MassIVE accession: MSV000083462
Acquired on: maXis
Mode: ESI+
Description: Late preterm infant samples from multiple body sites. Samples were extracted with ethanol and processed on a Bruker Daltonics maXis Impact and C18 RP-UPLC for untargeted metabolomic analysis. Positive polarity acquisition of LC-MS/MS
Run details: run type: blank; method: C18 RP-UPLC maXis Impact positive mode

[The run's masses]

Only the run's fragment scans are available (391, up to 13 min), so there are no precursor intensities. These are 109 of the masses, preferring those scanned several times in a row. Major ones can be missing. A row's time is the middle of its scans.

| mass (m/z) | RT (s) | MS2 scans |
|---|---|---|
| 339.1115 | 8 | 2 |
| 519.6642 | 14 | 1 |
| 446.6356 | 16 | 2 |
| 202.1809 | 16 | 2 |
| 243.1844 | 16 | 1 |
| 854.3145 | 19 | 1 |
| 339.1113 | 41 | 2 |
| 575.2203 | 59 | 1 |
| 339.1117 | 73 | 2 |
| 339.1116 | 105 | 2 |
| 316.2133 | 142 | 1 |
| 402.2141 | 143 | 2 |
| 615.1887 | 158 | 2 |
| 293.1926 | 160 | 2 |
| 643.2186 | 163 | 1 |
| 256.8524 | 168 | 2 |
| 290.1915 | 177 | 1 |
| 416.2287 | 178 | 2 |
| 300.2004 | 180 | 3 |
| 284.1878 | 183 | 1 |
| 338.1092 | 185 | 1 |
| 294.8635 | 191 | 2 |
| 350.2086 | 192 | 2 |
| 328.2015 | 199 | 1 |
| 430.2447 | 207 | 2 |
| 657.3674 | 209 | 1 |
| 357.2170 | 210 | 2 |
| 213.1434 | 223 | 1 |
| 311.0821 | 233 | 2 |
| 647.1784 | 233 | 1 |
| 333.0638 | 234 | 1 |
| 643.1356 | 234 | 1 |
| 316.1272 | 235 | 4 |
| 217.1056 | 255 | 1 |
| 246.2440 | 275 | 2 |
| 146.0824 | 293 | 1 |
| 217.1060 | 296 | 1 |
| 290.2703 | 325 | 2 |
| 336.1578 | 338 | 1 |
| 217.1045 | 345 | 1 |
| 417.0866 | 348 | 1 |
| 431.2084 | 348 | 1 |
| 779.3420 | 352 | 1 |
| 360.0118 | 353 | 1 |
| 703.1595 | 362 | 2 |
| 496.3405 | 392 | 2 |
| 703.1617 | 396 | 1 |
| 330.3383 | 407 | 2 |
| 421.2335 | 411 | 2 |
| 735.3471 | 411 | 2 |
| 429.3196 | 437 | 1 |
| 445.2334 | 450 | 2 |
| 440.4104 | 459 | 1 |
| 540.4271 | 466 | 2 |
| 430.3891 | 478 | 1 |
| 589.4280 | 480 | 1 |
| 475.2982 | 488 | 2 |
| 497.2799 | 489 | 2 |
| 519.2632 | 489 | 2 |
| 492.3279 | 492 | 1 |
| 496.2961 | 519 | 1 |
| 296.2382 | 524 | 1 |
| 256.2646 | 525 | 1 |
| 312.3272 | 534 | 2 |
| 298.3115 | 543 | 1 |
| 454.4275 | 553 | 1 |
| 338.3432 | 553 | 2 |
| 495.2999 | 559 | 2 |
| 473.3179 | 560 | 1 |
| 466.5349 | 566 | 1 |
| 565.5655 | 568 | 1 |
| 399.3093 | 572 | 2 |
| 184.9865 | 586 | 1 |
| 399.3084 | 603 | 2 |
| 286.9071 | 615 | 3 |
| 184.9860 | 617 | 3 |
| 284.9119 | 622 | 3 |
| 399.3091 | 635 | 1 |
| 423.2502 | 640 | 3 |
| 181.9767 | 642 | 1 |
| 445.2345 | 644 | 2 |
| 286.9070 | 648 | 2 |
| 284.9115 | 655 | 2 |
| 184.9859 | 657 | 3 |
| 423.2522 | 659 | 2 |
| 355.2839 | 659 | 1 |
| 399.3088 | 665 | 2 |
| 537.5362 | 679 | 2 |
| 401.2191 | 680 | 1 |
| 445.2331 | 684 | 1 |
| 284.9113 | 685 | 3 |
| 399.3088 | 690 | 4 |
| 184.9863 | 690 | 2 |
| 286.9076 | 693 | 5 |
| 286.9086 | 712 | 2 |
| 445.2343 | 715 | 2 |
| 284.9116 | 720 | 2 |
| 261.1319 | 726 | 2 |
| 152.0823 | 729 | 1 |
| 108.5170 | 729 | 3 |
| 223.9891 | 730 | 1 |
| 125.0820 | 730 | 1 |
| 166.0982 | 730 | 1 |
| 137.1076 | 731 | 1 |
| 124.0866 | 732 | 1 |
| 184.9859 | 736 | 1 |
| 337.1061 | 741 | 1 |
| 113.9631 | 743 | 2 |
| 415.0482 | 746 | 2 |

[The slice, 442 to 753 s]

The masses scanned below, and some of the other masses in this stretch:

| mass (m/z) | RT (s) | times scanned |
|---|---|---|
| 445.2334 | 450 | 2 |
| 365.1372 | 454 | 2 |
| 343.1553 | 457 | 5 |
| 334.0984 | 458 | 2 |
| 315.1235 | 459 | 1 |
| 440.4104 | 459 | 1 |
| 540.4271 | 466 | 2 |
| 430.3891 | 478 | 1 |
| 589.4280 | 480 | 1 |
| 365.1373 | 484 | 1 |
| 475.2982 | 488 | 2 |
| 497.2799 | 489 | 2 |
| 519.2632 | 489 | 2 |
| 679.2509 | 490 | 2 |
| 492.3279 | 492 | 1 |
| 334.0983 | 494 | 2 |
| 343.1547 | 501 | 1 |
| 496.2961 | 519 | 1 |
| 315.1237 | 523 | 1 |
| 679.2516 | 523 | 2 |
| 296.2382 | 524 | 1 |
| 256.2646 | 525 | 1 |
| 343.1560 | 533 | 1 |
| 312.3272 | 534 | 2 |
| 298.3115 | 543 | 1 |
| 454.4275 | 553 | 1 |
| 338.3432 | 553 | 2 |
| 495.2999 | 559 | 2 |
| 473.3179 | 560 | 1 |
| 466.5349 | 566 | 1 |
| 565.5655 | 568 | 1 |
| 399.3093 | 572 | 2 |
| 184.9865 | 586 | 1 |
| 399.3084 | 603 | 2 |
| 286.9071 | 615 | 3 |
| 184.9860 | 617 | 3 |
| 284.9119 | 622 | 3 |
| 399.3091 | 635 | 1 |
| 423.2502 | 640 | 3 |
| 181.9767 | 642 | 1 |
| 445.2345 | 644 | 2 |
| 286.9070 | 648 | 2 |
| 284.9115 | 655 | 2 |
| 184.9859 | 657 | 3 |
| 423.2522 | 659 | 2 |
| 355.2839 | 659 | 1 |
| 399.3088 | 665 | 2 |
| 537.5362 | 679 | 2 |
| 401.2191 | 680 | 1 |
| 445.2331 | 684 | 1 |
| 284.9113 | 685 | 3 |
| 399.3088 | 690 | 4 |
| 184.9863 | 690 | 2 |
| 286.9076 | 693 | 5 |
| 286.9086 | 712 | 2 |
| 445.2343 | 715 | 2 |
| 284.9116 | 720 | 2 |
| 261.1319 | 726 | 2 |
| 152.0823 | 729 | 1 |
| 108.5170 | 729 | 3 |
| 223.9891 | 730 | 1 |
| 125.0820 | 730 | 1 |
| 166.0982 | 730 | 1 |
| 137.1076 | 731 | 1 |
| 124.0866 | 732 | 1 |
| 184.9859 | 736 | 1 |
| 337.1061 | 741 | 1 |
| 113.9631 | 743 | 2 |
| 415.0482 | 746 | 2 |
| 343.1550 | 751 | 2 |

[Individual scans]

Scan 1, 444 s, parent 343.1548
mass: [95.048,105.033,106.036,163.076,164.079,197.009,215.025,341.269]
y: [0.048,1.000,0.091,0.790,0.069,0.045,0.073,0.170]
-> [M+H]+ of C20H22O5; best candidate, uncertain: Di(propylene glycol) dibenzoate, CC(COCC(C)OC(=O)c1ccccc1)OC(=O)c1ccccc1. Class: Benzene and substituted derivatives.
Possible structures for C20H22O5 [M+H]+ (probability):
Di(propylene glycol) dibenzoate, CC(COCC(C)OC(=O)c1ccccc1)OC(=O)c1ccccc1 (0.59)
2-(2-benzoyloxypropoxy)propyl benzoate, CC(COC(=O)c1ccccc1)OCC(C)OC(=O)c1ccccc1 (0.11)
3-(3-benzoyloxypropoxy)propyl benzoate, O=C(OCCCOCCCOC(=O)c1ccccc1)c1ccccc1 (0.10)
2-(1-benzoyloxypropan-2-yloxy)propyl benzoate, CC(COC(=O)c1ccccc1)OC(C)COC(=O)c1ccccc1 (0.09)
other (0.11)
Fragment ions:
95.048 C6H7O+
105.033 C7H5O+
163.076 C10H11O2+

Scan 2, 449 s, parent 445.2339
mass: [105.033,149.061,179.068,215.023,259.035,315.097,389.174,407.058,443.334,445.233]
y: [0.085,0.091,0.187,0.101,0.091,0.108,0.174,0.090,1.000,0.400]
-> Tentative composition C20H39NaO7P+.

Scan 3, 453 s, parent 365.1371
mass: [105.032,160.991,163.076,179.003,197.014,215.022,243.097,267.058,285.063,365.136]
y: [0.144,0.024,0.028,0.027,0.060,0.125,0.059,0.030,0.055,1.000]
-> [M+Na]+ of C20H22O5; best candidate, uncertain: Di(propylene glycol) dibenzoate, CC(COCC(C)OC(=O)c1ccccc1)OC(=O)c1ccccc1.

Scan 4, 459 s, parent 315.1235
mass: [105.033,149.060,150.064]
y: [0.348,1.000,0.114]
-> [M+H]+ of C18H18O5; probably Diethylene glycol dibenzoate, O=C(OCCOCCOC(=O)c1ccccc1)c1ccccc1 or a near isomer.
Possible structures for C18H18O5 [M+H]+ (probability):
Diethylene glycol dibenzoate, O=C(OCCOCCOC(=O)c1ccccc1)c1ccccc1 (0.42)
other (0.58)
Fragment ions:
105.033 C7H5O+
149.060 C9H9O2+

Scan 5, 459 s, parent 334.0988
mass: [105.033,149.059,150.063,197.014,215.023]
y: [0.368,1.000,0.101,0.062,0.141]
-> Unknown.

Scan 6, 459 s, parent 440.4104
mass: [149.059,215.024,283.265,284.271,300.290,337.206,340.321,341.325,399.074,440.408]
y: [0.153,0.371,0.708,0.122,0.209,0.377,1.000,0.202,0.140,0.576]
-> Ion C27H54NO3+, likely [M+H]+ of C27H53NO3; structure open. Class: Fatty Acyls. This scan alone may not settle the call.
Possible structures for C27H53NO3 [M+H]+ (probability):
CCCCCCCCCCCCCCCC(=O)OCCN1C(C)(C)CC(O)CC1(C)C (in silico) (0.19)
other (0.81)
Fragment ions:
283.265 C18H35O2+
300.290 C18H38NO2+
340.321 C21H42NO2+
440.408 C27H54NO3+ precursor

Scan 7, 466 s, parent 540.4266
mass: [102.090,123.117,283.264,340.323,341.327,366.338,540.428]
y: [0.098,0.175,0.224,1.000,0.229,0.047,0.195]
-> Ion C31H58NO6+, likely [M+H]+ of C31H57NO6; structure open. Class: Fatty Acyls.
Possible structures for C31H57NO6 [M+H]+ (probability):
CCCCCCCCCCCCCCCC(=O)OCCN1C(C)(C)CC(OC(=O)CCC(=O)O)CC1(C)C (in silico) (0.23)
other (0.77)
Fragment ions:
102.090 C5H12NO+
123.117 C9H15+
283.264 C18H35O2+
340.323 C21H42NO2+
366.338 C23H44NO2+
540.428 C31H58NO6+ precursor

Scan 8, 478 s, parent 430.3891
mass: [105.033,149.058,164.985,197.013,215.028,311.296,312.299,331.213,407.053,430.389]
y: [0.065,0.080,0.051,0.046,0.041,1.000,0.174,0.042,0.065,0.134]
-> [M]+ of C25H52NO4; a weak lead is bis(2-hydroxyethyl)-methyl-(2-octadecanoyloxyethyl)azanium, CCCCCCCCCCCCCCCCCC(=O)OCC[N+](C)(CCO)CCO or something close to it.
Fragment ions:
105.033 C7H5O+
311.296 C20H39O2+
430.389 C25H52NO4+ precursor

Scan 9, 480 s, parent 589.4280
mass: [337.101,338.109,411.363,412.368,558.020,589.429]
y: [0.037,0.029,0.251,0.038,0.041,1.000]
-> Tentative composition C30H62NaO9+. Another ion of the same compound would help confirm this.

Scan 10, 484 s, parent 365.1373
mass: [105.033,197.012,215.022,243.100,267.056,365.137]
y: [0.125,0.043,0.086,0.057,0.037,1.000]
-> [M+Na]+ of C20H22O5; a weak lead is Di(propylene glycol) dibenzoate, CC(COCC(C)OC(=O)c1ccccc1)OC(=O)c1ccccc1 or something close to it.
Possible structures for C20H22O5 [M+Na]+ (probability):
Di(propylene glycol) dibenzoate, CC(COCC(C)OC(=O)c1ccccc1)OC(=O)c1ccccc1 (0.15)
[2-(benzoyloxymethyl)-2-(hydroxymethyl)butyl] benzoate, CCC(CO)(COC(=O)c1ccccc1)COC(=O)c1ccccc1 (0.09)
3-(3-benzoyloxypropoxy)propyl benzoate, O=C(OCCCOCCCOC(=O)c1ccccc1)c1ccccc1 (0.06)
1-(1-benzoyloxypropoxy)propyl benzoate, CCC(OC(=O)c1ccccc1)OC(CC)OC(=O)c1ccccc1 (0.06)
2-(2-benzoyloxypropoxy)propyl benzoate, CC(COC(=O)c1ccccc1)OCC(C)OC(=O)c1ccccc1 (0.04)
other (0.60)

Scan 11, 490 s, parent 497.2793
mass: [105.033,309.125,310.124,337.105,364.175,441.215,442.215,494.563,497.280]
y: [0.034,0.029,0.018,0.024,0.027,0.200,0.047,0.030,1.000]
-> [M+Na]+ of C28H43O4P; best candidate, uncertain: bis(2,4-ditert-butylphenyl) hydrogen phosphate, CC(C)(C)c1ccc(OP(=O)(O)Oc2ccc(C(C)(C)C)cc2C(C)(C)C)c(C(C)(C)C)c1. Class: Organic phosphoric acids and derivatives. Another ion of the same compound would help confirm this.
Fragment ions:
105.033 C7H5O+
441.215 C24H35NaO4P+ (C4H8 lost)
497.280 C28H43NaO4P+ precursor

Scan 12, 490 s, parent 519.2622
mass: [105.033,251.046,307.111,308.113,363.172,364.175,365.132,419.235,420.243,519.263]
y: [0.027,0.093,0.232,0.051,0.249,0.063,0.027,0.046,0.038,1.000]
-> Comes out with scan 11, and the two masses fit one molecule, C28H43O4P, as [M+Na]+ there and [M+2Na-H]+ here. Without that clue: Tentative composition C24H40N4NaO5S+. Another ion of the same compound would help confirm this.
Fragment ions:
365.132 C16H21N4O4S+
519.263 C24H40N4NaO5S+ precursor

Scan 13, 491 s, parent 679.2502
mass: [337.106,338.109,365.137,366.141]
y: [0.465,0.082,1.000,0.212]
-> Tentative formulas, best first: C29H43O18+ 0.10.

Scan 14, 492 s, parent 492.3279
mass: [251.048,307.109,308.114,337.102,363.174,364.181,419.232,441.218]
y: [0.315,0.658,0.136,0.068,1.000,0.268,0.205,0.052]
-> Comes out with scan 11, and the two masses fit one molecule, C28H43O4P, as [M+Na]+ there and [M+NH4]+ here. [M+NH4]+ of C28H43O4P; best candidate, uncertain: bis(2,4-ditert-butylphenyl) hydrogen phosphate, CC(C)(C)c1ccc(OP(=O)(O)Oc2ccc(C(C)(C)C)cc2C(C)(C)C)c(C(C)(C)C)c1. Class: Organic phosphoric acids and derivatives.
Possible structures for C28H43O4P [M+NH4]+ (probability):
bis(2,4-ditert-butylphenyl) hydrogen phosphate, CC(C)(C)c1ccc(OP(=O)(O)Oc2ccc(C(C)(C)C)cc2C(C)(C)C)c(C(C)(C)C)c1 (0.63)
bis(2,6-ditert-butylphenyl) hydrogen phosphate, CC(C)(C)c1cccc(C(C)(C)C)c1OP(=O)(O)Oc1c(C(C)(C)C)cccc1C(C)(C)C (0.04)
bis(3,5-ditert-butylphenyl) hydrogen phosphate, CC(C)(C)c1cc(OP(=O)(O)Oc2cc(C(C)(C)C)cc(C(C)(C)C)c2)cc(C(C)(C)C)c1 (0.03)
other (0.30)
Fragment ions:
307.109 C16H20O4P+
363.174 C20H28O4P+
419.232 C24H36O4P+ (C4H11N lost)

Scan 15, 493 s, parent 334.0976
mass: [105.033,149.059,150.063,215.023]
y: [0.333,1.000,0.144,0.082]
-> No annotation.

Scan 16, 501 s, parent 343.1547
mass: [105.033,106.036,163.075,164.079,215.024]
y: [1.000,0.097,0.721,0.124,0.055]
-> [M+H]+ of C20H22O5; best candidate, uncertain: Di(propylene glycol) dibenzoate, CC(COCC(C)OC(=O)c1ccccc1)OC(=O)c1ccccc1. Class: Benzene and substituted derivatives.
Possible structures for C20H22O5 [M+H]+ (probability):
Di(propylene glycol) dibenzoate, CC(COCC(C)OC(=O)c1ccccc1)OC(=O)c1ccccc1 (0.60)
2-(2-benzoyloxypropoxy)propyl benzoate, CC(COC(=O)c1ccccc1)OCC(C)OC(=O)c1ccccc1 (0.11)
3-(3-benzoyloxypropoxy)propyl benzoate, O=C(OCCCOCCCOC(=O)c1ccccc1)c1ccccc1 (0.10)
2-(1-benzoyloxypropan-2-yloxy)propyl benzoate, CC(COC(=O)c1ccccc1)OC(C)COC(=O)c1ccccc1 (0.09)
other (0.10)
Fragment ions:
105.033 C7H5O+
163.075 C10H11O2+

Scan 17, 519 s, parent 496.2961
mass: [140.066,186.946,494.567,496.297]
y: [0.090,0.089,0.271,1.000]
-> Tentative composition C28H44NNaO3P+. Another ion of the same compound would help confirm this.

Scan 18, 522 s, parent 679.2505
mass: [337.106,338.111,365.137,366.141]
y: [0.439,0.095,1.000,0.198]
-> Tentative formulas, best first: C29H43O18+ 0.09.

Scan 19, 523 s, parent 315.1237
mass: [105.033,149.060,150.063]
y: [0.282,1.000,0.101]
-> [M+H]+ of C18H18O5; probably Diethylene glycol dibenzoate, O=C(OCCOCCOC(=O)c1ccccc1)c1ccccc1 or a near isomer.
Possible structures for C18H18O5 [M+H]+ (probability):
Diethylene glycol dibenzoate, O=C(OCCOCCOC(=O)c1ccccc1)c1ccccc1 (0.42)
other (0.58)
Fragment ions:
105.033 C7H5O+
149.060 C9H9O2+

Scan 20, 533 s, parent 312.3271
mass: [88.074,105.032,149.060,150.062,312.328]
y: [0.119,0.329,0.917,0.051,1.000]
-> Tentative composition C20H42NO+. This scan alone may not settle the call.

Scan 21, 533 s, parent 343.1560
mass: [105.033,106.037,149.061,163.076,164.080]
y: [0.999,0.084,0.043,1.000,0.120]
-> [M+H]+ of C20H22O5; best candidate, uncertain: Di(propylene glycol) dibenzoate, CC(COCC(C)OC(=O)c1ccccc1)OC(=O)c1ccccc1. Class: Benzene and substituted derivatives.
Possible structures for C20H22O5 [M+H]+ (probability):
Di(propylene glycol) dibenzoate, CC(COCC(C)OC(=O)c1ccccc1)OC(=O)c1ccccc1 (0.61)
2-(2-benzoyloxypropoxy)propyl benzoate, CC(COC(=O)c1ccccc1)OCC(C)OC(=O)c1ccccc1 (0.11)
3-(3-benzoyloxypropoxy)propyl benzoate, O=C(OCCCOCCCOC(=O)c1ccccc1)c1ccccc1 (0.10)
2-(1-benzoyloxypropan-2-yloxy)propyl benzoate, CC(COC(=O)c1ccccc1)OC(C)COC(=O)c1ccccc1 (0.09)
other (0.09)
Fragment ions:
105.033 C7H5O+
149.061 C9H9O2+
163.076 C10H11O2+

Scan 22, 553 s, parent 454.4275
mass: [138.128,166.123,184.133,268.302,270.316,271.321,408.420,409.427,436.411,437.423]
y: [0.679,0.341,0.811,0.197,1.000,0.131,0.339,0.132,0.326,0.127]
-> [M+H]+ of C28H55NO3; a weak lead is 10-(octadecylamino)-10-oxodecanoic acid, CCCCCCCCCCCCCCCCCCNC(=O)CCCCCCCCC(=O)O or something close to it. Class: Fatty Acyls.
Fragment ions:
138.128 C9H16N+
166.123 C10H16NO+
184.133 C10H18NO2+
268.302 C18H38N+
270.316 C18H40N+
408.420 C27H54NO+ (CH2O2 lost)
436.411 C28H54NO2+ (H2O lost)

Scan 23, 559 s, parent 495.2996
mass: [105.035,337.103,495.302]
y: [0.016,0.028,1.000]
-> Ion formula C29H45NaO3P+; adduct and structure open. Another ion of the same compound would help confirm this.

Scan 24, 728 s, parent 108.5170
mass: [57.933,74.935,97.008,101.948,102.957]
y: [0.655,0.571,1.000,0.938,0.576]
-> Reads as inorganic or metal-containing ion.

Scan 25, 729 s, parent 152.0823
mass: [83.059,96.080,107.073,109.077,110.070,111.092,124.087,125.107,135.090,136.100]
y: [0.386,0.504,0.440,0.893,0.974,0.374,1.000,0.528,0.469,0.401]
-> Ion C7H10N3O+, likely [M+H]+ of C7H9N3O; structure open.

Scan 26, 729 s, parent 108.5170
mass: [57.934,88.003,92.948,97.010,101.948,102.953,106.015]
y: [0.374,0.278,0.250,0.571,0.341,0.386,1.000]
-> Reads as inorganic or metal-containing ion. This scan alone may not settle the call.

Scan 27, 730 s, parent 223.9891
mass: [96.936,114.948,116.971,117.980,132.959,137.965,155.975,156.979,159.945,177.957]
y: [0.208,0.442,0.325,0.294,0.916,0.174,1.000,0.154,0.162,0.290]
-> Reads as inorganic or metal-containing ion.

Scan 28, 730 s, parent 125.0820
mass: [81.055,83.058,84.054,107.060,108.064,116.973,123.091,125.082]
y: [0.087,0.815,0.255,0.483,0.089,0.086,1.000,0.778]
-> Tentative composition C5H9N4+. Possibly formed in the source.

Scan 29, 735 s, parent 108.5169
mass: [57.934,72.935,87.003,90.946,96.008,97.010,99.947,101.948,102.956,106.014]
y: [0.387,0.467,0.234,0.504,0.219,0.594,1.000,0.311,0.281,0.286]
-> Reads as inorganic or metal-containing ion. This scan alone may not settle the call.

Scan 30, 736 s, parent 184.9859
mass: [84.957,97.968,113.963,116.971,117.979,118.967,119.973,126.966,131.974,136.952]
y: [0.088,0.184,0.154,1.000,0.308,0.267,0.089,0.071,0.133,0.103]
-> Reads as inorganic or metal-containing ion.

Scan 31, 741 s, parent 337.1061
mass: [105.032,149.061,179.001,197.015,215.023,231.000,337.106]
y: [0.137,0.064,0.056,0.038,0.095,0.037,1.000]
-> Likely Diethylene glycol dibenzoate, O=C(OCCOCCOC(=O)c1ccccc1)c1ccccc1 (C18H18O5, [M+Na]+).

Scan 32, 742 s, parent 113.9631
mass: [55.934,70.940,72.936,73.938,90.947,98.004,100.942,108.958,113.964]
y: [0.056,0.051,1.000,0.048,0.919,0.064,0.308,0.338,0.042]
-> Reads as inorganic or metal-containing ion.

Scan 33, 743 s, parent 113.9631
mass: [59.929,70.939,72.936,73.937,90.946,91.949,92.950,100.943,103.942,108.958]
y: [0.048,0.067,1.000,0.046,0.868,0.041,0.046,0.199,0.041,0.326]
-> Reads as inorganic or metal-containing ion.

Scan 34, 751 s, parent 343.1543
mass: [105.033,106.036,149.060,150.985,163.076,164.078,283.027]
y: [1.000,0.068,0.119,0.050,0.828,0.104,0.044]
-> [M+H]+ of C20H22O5; best candidate, uncertain: Di(propylene glycol) dibenzoate, CC(COCC(C)OC(=O)c1ccccc1)OC(=O)c1ccccc1. Class: Benzene and substituted derivatives.
Possible structures for C20H22O5 [M+H]+ (probability):
Di(propylene glycol) dibenzoate, CC(COCC(C)OC(=O)c1ccccc1)OC(=O)c1ccccc1 (0.60)
2-(2-benzoyloxypropoxy)propyl benzoate, CC(COC(=O)c1ccccc1)OCC(C)OC(=O)c1ccccc1 (0.11)
3-(3-benzoyloxypropoxy)propyl benzoate, O=C(OCCCOCCCOC(=O)c1ccccc1)c1ccccc1 (0.10)
2-(1-benzoyloxypropan-2-yloxy)propyl benzoate, CC(COC(=O)c1ccccc1)OC(C)COC(=O)c1ccccc1 (0.09)
other (0.10)
Fragment ions:
105.033 C7H5O+
149.060 C9H9O2+
163.076 C10H11O2+

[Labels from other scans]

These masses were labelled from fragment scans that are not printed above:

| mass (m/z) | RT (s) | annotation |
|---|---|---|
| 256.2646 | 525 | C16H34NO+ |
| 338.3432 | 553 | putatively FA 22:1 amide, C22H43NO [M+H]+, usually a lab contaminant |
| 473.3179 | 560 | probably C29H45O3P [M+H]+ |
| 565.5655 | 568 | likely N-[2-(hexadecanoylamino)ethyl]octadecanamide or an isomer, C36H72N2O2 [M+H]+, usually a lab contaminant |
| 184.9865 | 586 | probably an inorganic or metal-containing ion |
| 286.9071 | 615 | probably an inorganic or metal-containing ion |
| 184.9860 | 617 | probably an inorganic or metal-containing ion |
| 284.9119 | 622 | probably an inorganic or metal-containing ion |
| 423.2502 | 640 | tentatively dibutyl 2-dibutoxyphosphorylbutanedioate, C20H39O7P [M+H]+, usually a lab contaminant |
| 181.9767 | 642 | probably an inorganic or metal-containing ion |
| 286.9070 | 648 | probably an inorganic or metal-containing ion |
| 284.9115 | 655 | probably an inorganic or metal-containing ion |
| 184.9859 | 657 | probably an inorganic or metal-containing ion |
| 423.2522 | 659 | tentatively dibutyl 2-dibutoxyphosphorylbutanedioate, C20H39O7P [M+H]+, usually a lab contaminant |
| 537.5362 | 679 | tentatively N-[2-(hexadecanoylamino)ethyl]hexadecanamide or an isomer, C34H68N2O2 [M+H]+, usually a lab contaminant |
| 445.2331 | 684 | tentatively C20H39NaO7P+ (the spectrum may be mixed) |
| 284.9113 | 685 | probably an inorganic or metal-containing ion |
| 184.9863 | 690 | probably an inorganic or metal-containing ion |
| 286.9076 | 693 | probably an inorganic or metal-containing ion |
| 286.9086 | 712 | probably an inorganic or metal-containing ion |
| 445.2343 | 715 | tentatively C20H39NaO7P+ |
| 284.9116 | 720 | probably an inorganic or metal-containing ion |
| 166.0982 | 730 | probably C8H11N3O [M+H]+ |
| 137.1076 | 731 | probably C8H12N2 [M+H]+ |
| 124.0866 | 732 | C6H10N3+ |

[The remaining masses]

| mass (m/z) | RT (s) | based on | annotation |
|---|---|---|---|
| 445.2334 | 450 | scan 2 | tentatively C20H39NaO7P+ |
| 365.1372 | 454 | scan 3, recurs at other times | tentatively Di(propylene glycol) dibenzoate, C20H22O5 [M+Na]+, usually a lab contaminant (perhaps background, or a peak's tail) |
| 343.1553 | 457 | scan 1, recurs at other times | tentatively Di(propylene glycol) dibenzoate, C20H22O5 [M+H]+, usually a lab contaminant (perhaps background, or a peak's tail) |
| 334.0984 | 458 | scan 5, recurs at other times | not assigned (perhaps background, or a peak's tail) |
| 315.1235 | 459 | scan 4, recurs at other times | likely Diethylene glycol dibenzoate or an isomer, C18H18O5 [M+H]+, usually a lab contaminant (perhaps background, or a peak's tail) |
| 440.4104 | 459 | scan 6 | probably C27H53NO3 [M+H]+ |
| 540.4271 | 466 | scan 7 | probably C31H57NO6 [M+H]+ |
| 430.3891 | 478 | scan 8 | tentatively bis(2-hydroxyethyl)-methyl-(2-octadecanoyloxyethyl)azanium or an isomer, C25H52NO4 [M]+, usually a lab contaminant |
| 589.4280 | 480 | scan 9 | tentatively C30H62NaO9+ |
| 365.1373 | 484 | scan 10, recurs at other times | tentatively Di(propylene glycol) dibenzoate or an isomer, C20H22O5 [M+Na]+, usually a lab contaminant (perhaps background, or a peak's tail) |
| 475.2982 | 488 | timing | probably [M+H]+ of the molecule that gives 492.3279 (C28H43O4P), usually a lab contaminant |
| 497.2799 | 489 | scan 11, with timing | probably [M+Na]+ of the molecule that gives 492.3279 (C28H43O4P), usually a lab contaminant |
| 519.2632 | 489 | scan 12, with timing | tentatively C24H40N4NaO5S+, though it may just be [M+2Na-H]+ of the molecule that gives 492.3279 (C28H43O4P), usually a lab contaminant |
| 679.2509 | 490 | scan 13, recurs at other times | not assigned (perhaps background, or a peak's tail) |
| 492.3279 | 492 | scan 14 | tentatively bis(2,4-ditert-butylphenyl) hydrogen phosphate, C28H43O4P [M+NH4]+, usually a lab contaminant |
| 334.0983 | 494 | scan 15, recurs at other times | not assigned (perhaps background, or a peak's tail) |
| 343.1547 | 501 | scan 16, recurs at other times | tentatively Di(propylene glycol) dibenzoate, C20H22O5 [M+H]+, usually a lab contaminant (perhaps background, or a peak's tail) |
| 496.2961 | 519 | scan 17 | tentatively C28H44NNaO3P+ |
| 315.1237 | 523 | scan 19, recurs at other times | likely Diethylene glycol dibenzoate or an isomer, C18H18O5 [M+H]+, usually a lab contaminant (perhaps background, or a peak's tail) |
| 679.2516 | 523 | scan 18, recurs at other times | not assigned (perhaps background, or a peak's tail) |
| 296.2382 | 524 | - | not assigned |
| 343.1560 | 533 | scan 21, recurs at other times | tentatively Di(propylene glycol) dibenzoate, C20H22O5 [M+H]+, usually a lab contaminant (perhaps background, or a peak's tail) |
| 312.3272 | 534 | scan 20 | tentatively C20H42NO+ |
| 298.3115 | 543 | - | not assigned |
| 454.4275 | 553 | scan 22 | tentatively 10-(octadecylamino)-10-oxodecanoic acid or an isomer, C28H55NO3 [M+H]+, usually a lab contaminant |
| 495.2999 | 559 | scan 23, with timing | probably [M+Na]+ of the molecule that gives 473.3179 (C29H45O3P) |
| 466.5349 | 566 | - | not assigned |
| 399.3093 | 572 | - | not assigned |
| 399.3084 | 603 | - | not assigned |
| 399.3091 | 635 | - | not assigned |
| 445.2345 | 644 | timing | probably [M+Na]+ of the molecule that gives 423.2502 (tentatively dibutyl 2-dibutoxyphosphorylbutanedioate), usually a lab contaminant |
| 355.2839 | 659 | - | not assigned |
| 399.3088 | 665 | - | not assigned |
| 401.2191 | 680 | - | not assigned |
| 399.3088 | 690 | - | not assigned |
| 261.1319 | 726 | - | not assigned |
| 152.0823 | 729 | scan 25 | probably C7H9N3O [M+H]+ |
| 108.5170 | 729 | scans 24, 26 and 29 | probably an inorganic or metal-containing ion |
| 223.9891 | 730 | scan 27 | probably an inorganic or metal-containing ion |
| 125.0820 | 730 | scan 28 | tentatively C5H9N4+ |
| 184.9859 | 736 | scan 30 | probably an inorganic or metal-containing ion |
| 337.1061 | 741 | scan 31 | likely Diethylene glycol dibenzoate, C18H18O5 [M+Na]+, usually a lab contaminant |
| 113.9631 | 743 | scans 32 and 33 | probably an inorganic or metal-containing ion |
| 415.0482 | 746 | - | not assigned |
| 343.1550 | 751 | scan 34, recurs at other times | tentatively Di(propylene glycol) dibenzoate, C20H22O5 [M+H]+, usually a lab contaminant (perhaps background, or a peak's tail) |

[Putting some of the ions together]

- At 492 s, 3 masses probably come from one molecule, tentatively bis(2,4-ditert-butylphenyl) hydrogen phosphate (C28H43O4P), usually a lab contaminant: 492.3279 [M+NH4]+, 475.2982 [M+H]+ and 497.2799 [M+Na]+.
- At 560 s, 2 masses probably come from one molecule, C29H45O3P: 473.3179 [M+H]+ and 495.2999 [M+Na]+.
- At 640 s, 2 masses probably come from one molecule, tentatively dibutyl 2-dibutoxyphosphorylbutanedioate (C20H39O7P), usually a lab contaminant: 423.2502 [M+H]+ and 445.2345 [M+Na]+.